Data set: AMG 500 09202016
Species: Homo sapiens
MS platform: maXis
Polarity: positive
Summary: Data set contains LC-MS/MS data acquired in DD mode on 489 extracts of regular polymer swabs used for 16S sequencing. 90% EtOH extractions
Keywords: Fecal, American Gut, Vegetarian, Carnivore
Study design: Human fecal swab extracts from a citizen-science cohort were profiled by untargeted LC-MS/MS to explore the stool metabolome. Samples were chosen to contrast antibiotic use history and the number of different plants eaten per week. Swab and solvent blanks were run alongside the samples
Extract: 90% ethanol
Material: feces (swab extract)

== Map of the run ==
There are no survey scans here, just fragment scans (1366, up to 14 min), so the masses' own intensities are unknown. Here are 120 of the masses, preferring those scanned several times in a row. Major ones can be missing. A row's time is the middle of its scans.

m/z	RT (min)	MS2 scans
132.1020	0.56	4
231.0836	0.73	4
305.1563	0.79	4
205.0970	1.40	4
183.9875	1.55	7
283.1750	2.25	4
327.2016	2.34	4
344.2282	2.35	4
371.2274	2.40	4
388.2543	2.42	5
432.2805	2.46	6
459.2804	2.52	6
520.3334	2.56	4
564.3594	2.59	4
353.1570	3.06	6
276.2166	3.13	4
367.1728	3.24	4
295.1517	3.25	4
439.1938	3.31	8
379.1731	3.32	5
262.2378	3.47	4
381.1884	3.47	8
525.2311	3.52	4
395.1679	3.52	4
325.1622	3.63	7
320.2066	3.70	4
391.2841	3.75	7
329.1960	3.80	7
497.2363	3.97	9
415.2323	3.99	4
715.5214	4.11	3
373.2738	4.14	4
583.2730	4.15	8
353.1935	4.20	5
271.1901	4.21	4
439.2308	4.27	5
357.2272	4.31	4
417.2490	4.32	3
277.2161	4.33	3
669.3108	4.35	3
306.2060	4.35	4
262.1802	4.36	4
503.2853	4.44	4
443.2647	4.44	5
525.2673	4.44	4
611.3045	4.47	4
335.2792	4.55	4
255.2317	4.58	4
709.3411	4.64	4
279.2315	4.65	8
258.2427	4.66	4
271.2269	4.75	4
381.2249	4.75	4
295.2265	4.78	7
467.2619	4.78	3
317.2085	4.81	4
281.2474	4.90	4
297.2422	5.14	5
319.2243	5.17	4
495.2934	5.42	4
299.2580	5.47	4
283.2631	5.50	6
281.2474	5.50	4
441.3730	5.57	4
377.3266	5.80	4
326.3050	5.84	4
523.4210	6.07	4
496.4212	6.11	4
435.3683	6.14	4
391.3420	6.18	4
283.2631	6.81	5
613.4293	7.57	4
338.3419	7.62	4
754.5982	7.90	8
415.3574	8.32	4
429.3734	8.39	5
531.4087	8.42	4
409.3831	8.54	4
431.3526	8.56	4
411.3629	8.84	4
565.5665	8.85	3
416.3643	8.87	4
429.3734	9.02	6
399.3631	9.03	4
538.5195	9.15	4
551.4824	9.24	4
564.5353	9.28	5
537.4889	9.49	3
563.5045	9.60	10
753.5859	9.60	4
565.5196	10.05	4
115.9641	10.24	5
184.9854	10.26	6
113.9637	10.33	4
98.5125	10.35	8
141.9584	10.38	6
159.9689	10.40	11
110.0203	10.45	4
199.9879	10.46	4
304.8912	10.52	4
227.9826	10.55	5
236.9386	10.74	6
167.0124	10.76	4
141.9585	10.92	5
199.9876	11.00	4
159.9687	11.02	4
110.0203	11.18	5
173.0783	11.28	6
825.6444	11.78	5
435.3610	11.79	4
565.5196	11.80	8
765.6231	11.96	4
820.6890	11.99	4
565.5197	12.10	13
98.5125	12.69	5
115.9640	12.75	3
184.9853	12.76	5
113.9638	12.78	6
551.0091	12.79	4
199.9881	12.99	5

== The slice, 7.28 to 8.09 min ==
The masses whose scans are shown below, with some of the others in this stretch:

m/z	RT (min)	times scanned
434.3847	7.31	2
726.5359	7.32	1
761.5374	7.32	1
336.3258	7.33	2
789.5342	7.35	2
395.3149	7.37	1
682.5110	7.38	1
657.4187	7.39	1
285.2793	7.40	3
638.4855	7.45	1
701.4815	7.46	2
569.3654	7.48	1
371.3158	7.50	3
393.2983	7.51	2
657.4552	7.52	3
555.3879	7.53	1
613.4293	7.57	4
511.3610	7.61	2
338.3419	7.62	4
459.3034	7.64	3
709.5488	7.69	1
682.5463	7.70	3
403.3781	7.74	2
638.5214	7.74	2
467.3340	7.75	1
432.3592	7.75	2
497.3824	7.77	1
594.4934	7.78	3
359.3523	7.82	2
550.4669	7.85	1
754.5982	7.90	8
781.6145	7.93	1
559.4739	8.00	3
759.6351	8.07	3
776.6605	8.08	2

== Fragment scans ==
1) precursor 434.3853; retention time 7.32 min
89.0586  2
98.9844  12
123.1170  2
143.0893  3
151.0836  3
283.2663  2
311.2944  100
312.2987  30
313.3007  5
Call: The ion is C24H52NO5+. Some main peaks are unassigned, so the spectrum may be mixed.

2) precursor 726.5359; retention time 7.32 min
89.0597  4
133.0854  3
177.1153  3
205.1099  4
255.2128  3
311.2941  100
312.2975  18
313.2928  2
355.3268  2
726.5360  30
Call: Likely formula C37H72O12 ([M+NH4]+, ion C37H76NO12+). Confidence 0.84.
Fragment ions:
- m/z 311.2941 C20H39O2+
- m/z 726.5360 C37H76NO12+ precursor
Ranked candidates for C37H72O12 [M+NH4]+:
- 0.27 CCCCCCCCCCCCCCCCCC(=O)OCCOCCOCCOCCOCCOCCOCCOCCOCCC(=O)O
- 0.20 CCCCCCCCCCCCCCCCCC(=O)OCCOCCOCCOCCOCCOCCOCCOCCOCC(=O)OC
- 0.53 something else

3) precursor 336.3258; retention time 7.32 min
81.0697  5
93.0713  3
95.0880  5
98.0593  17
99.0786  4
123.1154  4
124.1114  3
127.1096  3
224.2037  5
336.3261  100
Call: The ion is C22H42NO+. A better scan would help confirm this.

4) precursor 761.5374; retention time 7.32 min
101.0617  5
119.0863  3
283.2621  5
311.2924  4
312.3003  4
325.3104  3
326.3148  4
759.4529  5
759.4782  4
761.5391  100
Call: No formula scored well. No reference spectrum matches.

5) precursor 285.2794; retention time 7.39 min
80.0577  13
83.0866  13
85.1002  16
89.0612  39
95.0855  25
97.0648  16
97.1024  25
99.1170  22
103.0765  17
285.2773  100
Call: The ion is C18H37O2+.

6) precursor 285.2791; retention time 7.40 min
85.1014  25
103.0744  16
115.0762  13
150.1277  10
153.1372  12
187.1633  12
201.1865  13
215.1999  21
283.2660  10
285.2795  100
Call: By mass alone: 85.1014 C6H13+. No formula scored well. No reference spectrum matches.

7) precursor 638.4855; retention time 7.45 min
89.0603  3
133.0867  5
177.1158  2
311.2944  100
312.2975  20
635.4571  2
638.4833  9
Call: [M+NH4]+ of C33H64O10; a weak lead is CCCCCCCCCCCCCCCCCC(=O)OCCOCCOCCOCCOCCOCCOCCC(=O)O or something close to it. Confidence 0.67.
Fragment ions:
- m/z 133.0867 C6H13O3+
- m/z 311.2944 C20H39O2+
- m/z 638.4833 C33H68NO10+ precursor

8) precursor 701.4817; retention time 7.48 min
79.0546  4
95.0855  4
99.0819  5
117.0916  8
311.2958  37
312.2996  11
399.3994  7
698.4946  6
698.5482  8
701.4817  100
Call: Ion formula probably C36H70NaO11+. A better scan would help confirm this.

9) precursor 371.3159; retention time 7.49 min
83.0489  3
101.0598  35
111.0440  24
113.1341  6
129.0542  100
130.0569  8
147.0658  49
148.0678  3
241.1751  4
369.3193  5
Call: [M+H]+ of C22H42O4, probably Di(2-ethylhexyl) adipate, CCCCC(CC)COC(=O)CCCCC(=O)OCC(CC)CCCC. Confidence 0.71. Class: Fatty Acyls.
Fragment ions:
- m/z 101.0598 C5H9O2+
- m/z 111.0440 C6H7O2+
- m/z 129.0542 C6H9O3+
- m/z 147.0658 C6H11O4+
Ranked candidates for C22H42O4 [M+H]+:
- 0.71 Di(2-ethylhexyl) adipate, CCCCC(CC)COC(=O)CCCCC(=O)OCC(CC)CCCC
- 0.05 bis(2,2,4-trimethylpentyl) hexanedioate, CC(C)CC(C)(C)COC(=O)CCCCC(=O)OCC(C)(C)CC(C)C
- 0.04 Dioctyl adipate, CCCCCCCCOC(=O)CCCCC(=O)OCCCCCCCC
- 0.20 something else

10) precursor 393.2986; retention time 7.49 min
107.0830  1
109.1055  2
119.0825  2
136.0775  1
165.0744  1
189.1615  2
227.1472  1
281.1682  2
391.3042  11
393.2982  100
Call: Appears at about the same time as scan 9, and the two masses fit one molecule, C22H42O4, as [M+H]+ there and [M+Na]+ here. That would make the ion C22H42NaO4+.

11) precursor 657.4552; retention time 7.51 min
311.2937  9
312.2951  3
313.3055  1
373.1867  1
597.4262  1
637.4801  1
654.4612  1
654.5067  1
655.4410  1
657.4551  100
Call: [M+Na]+ of C34H66O10; a weak lead is CCCCCCCCCCCCCCCCCC(=O)OCCOCCOCCOCCOCCOCCOCCOC(C)=O or something close to it.

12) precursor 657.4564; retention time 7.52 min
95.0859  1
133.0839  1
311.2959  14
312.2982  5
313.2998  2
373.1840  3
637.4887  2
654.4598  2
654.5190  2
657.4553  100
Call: The ion is C34H66NaO10+.

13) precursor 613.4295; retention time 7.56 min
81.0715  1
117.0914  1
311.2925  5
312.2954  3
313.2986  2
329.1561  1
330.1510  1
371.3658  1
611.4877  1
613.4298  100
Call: Ion formula probably C32H62NaO9+. A better scan would help confirm this.

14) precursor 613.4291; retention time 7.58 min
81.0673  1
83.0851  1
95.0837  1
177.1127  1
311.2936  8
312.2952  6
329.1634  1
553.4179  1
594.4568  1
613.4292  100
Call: Likely formula C32H62O9 ([M+Na]+, ion C32H62NaO9+). A better scan would help confirm this. Confidence 0.84.
Fragment ions:
- m/z 83.0851 C6H11+
- m/z 311.2936 C20H39O2+
- m/z 613.4292 C32H62NaO9+ precursor
Ranked candidates for C32H62O9 [M+Na]+:
- 0.36 CCCCCCCCCCCC(=O)OCCOCCOCCOCCOCCOCCOC(=O)CCCCCCC
- 0.20 CCCCCCCCCCCC(=O)OCCOCCOCCOCCOCCOCCOC(=O)C(CC)CCCC
- 0.44 something else

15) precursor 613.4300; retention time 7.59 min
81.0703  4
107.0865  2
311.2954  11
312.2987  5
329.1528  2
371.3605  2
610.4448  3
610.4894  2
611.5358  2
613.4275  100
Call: By mass alone: 81.0703 C6H9+. No formula scored well. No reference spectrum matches.

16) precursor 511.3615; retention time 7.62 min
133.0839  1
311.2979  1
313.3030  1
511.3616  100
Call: Ion formula probably C29H51O7+. A better scan would help confirm this.

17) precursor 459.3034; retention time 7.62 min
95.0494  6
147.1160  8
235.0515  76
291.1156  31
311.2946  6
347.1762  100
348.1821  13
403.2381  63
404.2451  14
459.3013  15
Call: Likely formula C28H43O3P ([M+H]+, ion C28H44O3P+). Confidence 0.89. Class: Benzene and substituted derivatives.
Fragment ions:
- m/z 147.1160 C11H15+
- m/z 235.0515 C12H12O3P+
- m/z 347.1762 C20H28O3P+
- m/z 403.2381 C24H36O3P+
- m/z 459.3013 C28H44O3P+ precursor
Ranked candidates for C28H43O3P [M+H]+:
- 0.49 bis(2,4-ditert-butylphenyl) hydrogen phosphite, CC(C)(C)c1ccc(OP(O)Oc2ccc(C(C)(C)C)cc2C(C)(C)C)c(C(C)(C)C)c1
- 0.03 bis(3,5-ditert-butylphenyl) hydrogen phosphite, CC(C)(C)c1cc(OP(O)Oc2cc(C(C)(C)C)cc(C(C)(C)C)c2)cc(C(C)(C)C)c1
- 0.03 bis(3,4-ditert-butylphenyl) hydrogen phosphite, CC(C)(C)c1ccc(OP(O)Oc2ccc(C(C)(C)C)c(C(C)(C)C)c2)cc1C(C)(C)C
- 0.45 something else

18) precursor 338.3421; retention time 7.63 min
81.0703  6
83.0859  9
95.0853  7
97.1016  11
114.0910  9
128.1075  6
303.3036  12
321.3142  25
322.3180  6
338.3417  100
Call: Tentatively the lipid FA 22:1 amide (C22H43NO, [M+H]+). Confidence 0.50.
Fragment ions:
- m/z 81.0703 C6H9+
- m/z 83.0859 C6H11+
- m/z 95.0853 C7H11+
- m/z 97.1016 C7H13+
- m/z 114.0910 C6H12NO+
- m/z 128.1075 C7H14NO+
- m/z 303.3036 C22H39+
- m/z 321.3142 C22H41O+
- m/z 338.3417 C22H44NO+ precursor

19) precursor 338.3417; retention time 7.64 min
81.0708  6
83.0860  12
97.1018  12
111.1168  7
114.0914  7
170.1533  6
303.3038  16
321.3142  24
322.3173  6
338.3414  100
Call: Tentatively the lipid FA 22:1 amide (C22H43NO, [M+H]+). Confidence 0.50.
Fragment ions:
- m/z 81.0708 C6H9+
- m/z 83.0860 C6H11+
- m/z 97.1018 C7H13+
- m/z 111.1168 C8H15+
- m/z 114.0914 C6H12NO+
- m/z 170.1533 C10H20NO+
- m/z 303.3038 C22H39+
- m/z 321.3142 C22H41O+
- m/z 338.3414 C22H44NO+ precursor

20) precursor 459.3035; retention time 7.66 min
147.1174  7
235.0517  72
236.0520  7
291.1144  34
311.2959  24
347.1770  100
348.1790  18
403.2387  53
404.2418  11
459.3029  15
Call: Likely formula C28H43O3P ([M+H]+, ion C28H44O3P+). Confidence 0.89. Class: Benzene and substituted derivatives.
Fragment ions:
- m/z 147.1174 C11H15+
- m/z 235.0517 C12H12O3P+
- m/z 291.1144 C16H20O3P+
- m/z 347.1770 C20H28O3P+
- m/z 403.2387 C24H36O3P+
Ranked candidates for C28H43O3P [M+H]+:
- 0.49 bis(2,4-ditert-butylphenyl) hydrogen phosphite, CC(C)(C)c1ccc(OP(O)Oc2ccc(C(C)(C)C)cc2C(C)(C)C)c(C(C)(C)C)c1
- 0.03 bis(3,5-ditert-butylphenyl) hydrogen phosphite, CC(C)(C)c1cc(OP(O)Oc2cc(C(C)(C)C)cc(C(C)(C)C)c2)cc(C(C)(C)C)c1
- 0.03 bis(3,4-ditert-butylphenyl) hydrogen phosphite, CC(C)(C)c1ccc(OP(O)Oc2ccc(C(C)(C)C)c(C(C)(C)C)c2)cc1C(C)(C)C
- 0.45 something else

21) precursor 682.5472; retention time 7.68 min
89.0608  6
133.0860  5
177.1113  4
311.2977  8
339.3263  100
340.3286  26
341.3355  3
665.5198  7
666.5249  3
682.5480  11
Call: Likely formula C36H72O10 ([M+NH4]+, ion C36H76NO10+). Confidence 0.87.
Fragment ions:
- m/z 339.3263 C22H43O2+
- m/z 665.5198 C36H73O10+
- m/z 682.5480 C36H76NO10+ precursor
Ranked candidates for C36H72O10 [M+NH4]+:
- 0.18 CCCCCCCCCCCCCCCCCCCC(=O)OCCOCCOCCOCCOCCOCCOCCOCCO (in silico)
- 0.05 CCCCCCCCC=CCCCCCCCCOCCOCCOCCOCCOCCOCCOCCOCCOCCO
- 0.77 something else

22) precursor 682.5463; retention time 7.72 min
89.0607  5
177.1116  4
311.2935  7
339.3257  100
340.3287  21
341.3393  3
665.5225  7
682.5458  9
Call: Likely formula C36H72O10 ([M+NH4]+, ion C36H76NO10+). Confidence 0.86.
Fragment ions:
- m/z 311.2935 C20H39O2+
- m/z 339.3257 C22H43O2+
- m/z 682.5458 C36H76NO10+ precursor
Ranked candidates for C36H72O10 [M+NH4]+:
- 0.18 CCCCCCCCCCCCCCCCCCCC(=O)OCCOCCOCCOCCOCCOCCOCCOCCO (in silico)
- 0.05 CCCCCCCCC=CCCCCCCCCOCCOCCOCCOCCOCCOCCOCCOCCOCCO
- 0.77 something else

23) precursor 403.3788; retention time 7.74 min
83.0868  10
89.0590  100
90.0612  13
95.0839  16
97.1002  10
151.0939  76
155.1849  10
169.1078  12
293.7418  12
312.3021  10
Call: Likely formula C24H50O4 ([M+H]+, ion C24H51O4+).

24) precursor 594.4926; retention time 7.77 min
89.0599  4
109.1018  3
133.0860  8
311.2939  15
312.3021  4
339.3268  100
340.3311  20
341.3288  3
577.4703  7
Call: Likely formula C32H64O8 ([M+NH4]+, ion C32H68NO8+). Some main peaks are unassigned, so the spectrum may be mixed.

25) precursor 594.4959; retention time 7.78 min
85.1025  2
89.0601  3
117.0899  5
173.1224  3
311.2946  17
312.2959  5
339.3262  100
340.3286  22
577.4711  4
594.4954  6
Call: Likely formula C32H64O8 ([M+NH4]+, ion C32H68NO8+). Some main peaks are unassigned, so the spectrum may be mixed.

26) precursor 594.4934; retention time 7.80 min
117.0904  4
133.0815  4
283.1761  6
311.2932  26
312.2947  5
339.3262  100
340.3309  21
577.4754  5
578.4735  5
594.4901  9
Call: Likely formula C32H64O8 ([M+NH4]+, ion C32H68NO8+). Some main peaks are unassigned, so the spectrum may be mixed.

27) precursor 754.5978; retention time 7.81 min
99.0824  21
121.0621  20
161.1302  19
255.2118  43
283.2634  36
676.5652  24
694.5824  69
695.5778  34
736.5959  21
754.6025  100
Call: No formula scored well. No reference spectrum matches.

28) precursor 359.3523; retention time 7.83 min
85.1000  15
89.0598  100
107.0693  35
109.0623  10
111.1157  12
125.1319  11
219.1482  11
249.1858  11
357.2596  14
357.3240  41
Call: Likely formula C22H46O3 ([M+H]+, ion C22H47O3+). Confidence 0.77.
Fragment ions:
- m/z 107.0693 C4H11O3+
- m/z 125.1319 C9H17+
Ranked candidates for C22H46O3 [M+H]+:
- 0.44 2-(2-octadecoxyethoxy)ethanol, CCCCCCCCCCCCCCCCCCOCCOCCO
- 0.06 2-methoxy-3-octadecoxypropan-1-ol, CCCCCCCCCCCCCCCCCCOCC(CO)OC
- 0.04 2-[2-(16-methylheptadecoxy)ethoxy]ethanol, CC(C)CCCCCCCCCCCCCCCOCCOCCO
- 0.46 something else

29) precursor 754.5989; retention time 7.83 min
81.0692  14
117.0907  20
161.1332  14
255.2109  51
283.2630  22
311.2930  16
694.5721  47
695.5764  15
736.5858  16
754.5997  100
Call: Ion formula probably C47H80NO6+.

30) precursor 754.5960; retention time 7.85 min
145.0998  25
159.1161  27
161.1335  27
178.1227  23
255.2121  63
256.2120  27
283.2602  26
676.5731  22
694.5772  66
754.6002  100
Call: Ion formula probably C47H80NO6+. A better scan would help confirm this.

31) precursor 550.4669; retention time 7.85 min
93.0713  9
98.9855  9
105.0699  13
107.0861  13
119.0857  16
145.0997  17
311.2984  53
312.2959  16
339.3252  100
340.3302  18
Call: By mass alone: 119.0857 C9H11+, 107.0861 C8H11+, 105.0699 C8H9+. No formula scored well. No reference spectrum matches.

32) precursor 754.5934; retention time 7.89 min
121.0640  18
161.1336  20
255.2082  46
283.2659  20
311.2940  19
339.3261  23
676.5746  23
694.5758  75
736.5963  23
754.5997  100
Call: No formula scored well. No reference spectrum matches.

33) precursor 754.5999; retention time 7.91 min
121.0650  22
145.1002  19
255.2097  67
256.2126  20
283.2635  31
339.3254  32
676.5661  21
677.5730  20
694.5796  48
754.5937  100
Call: Ion formula probably C47H80NO6+. A better scan would help confirm this. Confidence 0.76.
Fragment ions:
- m/z 121.0650 C8H9O+
- m/z 145.1002 C11H13+
- m/z 255.2097 C19H27+
- m/z 283.2635 C18H35O2+
- m/z 339.3254 C22H43O2+
- m/z 676.5661 C45H74NO3+
- m/z 677.5730 C42H77O6+
- m/z 754.5937 C47H80NO6+ precursor

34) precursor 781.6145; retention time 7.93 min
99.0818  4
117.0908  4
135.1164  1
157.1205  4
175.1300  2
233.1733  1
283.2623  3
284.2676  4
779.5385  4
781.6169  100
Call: By mass alone: 135.1164 C10H15+, 117.0908 C6H13O2+. No formula scored well. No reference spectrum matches.

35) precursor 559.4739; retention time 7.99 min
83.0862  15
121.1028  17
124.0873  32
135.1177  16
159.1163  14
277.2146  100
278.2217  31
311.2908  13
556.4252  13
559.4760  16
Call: Ion formula probably C36H63O4+. A better scan would help confirm this.

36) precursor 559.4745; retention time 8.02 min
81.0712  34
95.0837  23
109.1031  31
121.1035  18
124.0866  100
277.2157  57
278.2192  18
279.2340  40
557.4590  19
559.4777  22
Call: Ion formula probably C36H63O4+. A better scan would help confirm this. Some main peaks are unassigned, so the spectrum may be mixed.

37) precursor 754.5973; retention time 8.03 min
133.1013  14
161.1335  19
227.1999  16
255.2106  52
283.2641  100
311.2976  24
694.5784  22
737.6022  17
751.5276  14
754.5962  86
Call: Ion formula probably C47H80NO6+. Confidence 0.83.
Fragment ions:
- m/z 133.1013 C10H13+
- m/z 227.1999 C14H27O2+
- m/z 255.2106 C19H27+
- m/z 283.2641 C18H35O2+
- m/z 694.5784 C45H76NO4+
- m/z 754.5962 C47H80NO6+ precursor

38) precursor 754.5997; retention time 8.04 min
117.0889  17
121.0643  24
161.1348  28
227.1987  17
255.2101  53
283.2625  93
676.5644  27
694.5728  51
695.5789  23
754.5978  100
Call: Ion formula probably C47H80NO6+. A better scan would help confirm this.

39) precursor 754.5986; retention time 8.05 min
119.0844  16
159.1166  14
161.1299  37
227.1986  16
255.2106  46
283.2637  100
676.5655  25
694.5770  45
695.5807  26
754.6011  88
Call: Ion formula probably C47H80NO6+. A better scan would help confirm this. Confidence 0.81.
Fragment ions:
- m/z 159.1166 C12H15+
- m/z 255.2106 C19H27+
- m/z 283.2637 C18H35O2+
- m/z 676.5655 C45H74NO3+
- m/z 694.5770 C45H76NO4+
- m/z 754.6011 C47H80NO6+ precursor

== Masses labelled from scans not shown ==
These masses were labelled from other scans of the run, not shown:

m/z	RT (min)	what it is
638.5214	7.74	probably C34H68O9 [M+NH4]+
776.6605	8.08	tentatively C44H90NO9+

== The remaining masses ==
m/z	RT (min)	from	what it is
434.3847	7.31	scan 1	probably C24H52NO5+ (the spectrum may be mixed)
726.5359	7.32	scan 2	probably C37H72O12 [M+NH4]+
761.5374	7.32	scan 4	unknown
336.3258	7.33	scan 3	probably C22H42NO+
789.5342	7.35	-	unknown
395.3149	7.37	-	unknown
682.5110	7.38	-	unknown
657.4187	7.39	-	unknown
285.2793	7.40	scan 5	probably C18H37O2+
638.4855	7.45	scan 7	tentatively CCCCCCCCCCCCCCCCCC(=O)OCCOCCOCCOCCOCCOCCOCCC(=O)O or an isomer, C33H64O10 [M+NH4]+, usually a lab contaminant
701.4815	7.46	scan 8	tentatively C36H70NaO11+
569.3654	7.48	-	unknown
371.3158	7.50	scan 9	likely Di(2-ethylhexyl) adipate, C22H42O4 [M+H]+, usually a lab contaminant
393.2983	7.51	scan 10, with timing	probably [M+Na]+ of the molecule that gives 371.3158 (likely Di(2-ethylhexyl) adipate), usually a lab contaminant
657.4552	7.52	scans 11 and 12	tentatively CCCCCCCCCCCCCCCCCC(=O)OCCOCCOCCOCCOCCOCCOCCOC(C)=O or an isomer, C34H66O10 [M+Na]+, usually a lab contaminant
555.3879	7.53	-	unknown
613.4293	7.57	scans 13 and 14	probably C32H62O9 [M+Na]+
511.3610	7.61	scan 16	tentatively C29H51O7+
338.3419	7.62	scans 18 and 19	tentatively FA 22:1 amide, C22H43NO [M+H]+, usually a lab contaminant
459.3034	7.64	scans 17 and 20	probably C28H43O3P [M+H]+
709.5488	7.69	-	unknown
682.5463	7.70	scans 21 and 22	probably C36H72O10 [M+NH4]+
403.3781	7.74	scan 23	probably C24H50O4 [M+H]+
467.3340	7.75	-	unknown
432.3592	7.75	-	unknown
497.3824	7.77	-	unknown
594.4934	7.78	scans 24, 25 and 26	probably C32H64O8 [M+NH4]+ (the spectrum may be mixed)
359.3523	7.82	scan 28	probably C22H46O3 [M+H]+
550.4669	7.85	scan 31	unknown
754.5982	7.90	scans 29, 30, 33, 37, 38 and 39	tentatively C47H80NO6+
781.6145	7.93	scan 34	unknown
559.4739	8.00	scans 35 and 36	tentatively C36H63O4+
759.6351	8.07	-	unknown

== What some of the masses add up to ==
- At 7.50 min, 2 masses probably come from one molecule, likely Di(2-ethylhexyl) adipate (C22H42O4), usually a lab contaminant: 371.3158 [M+H]+ and 393.2983 [M+Na]+.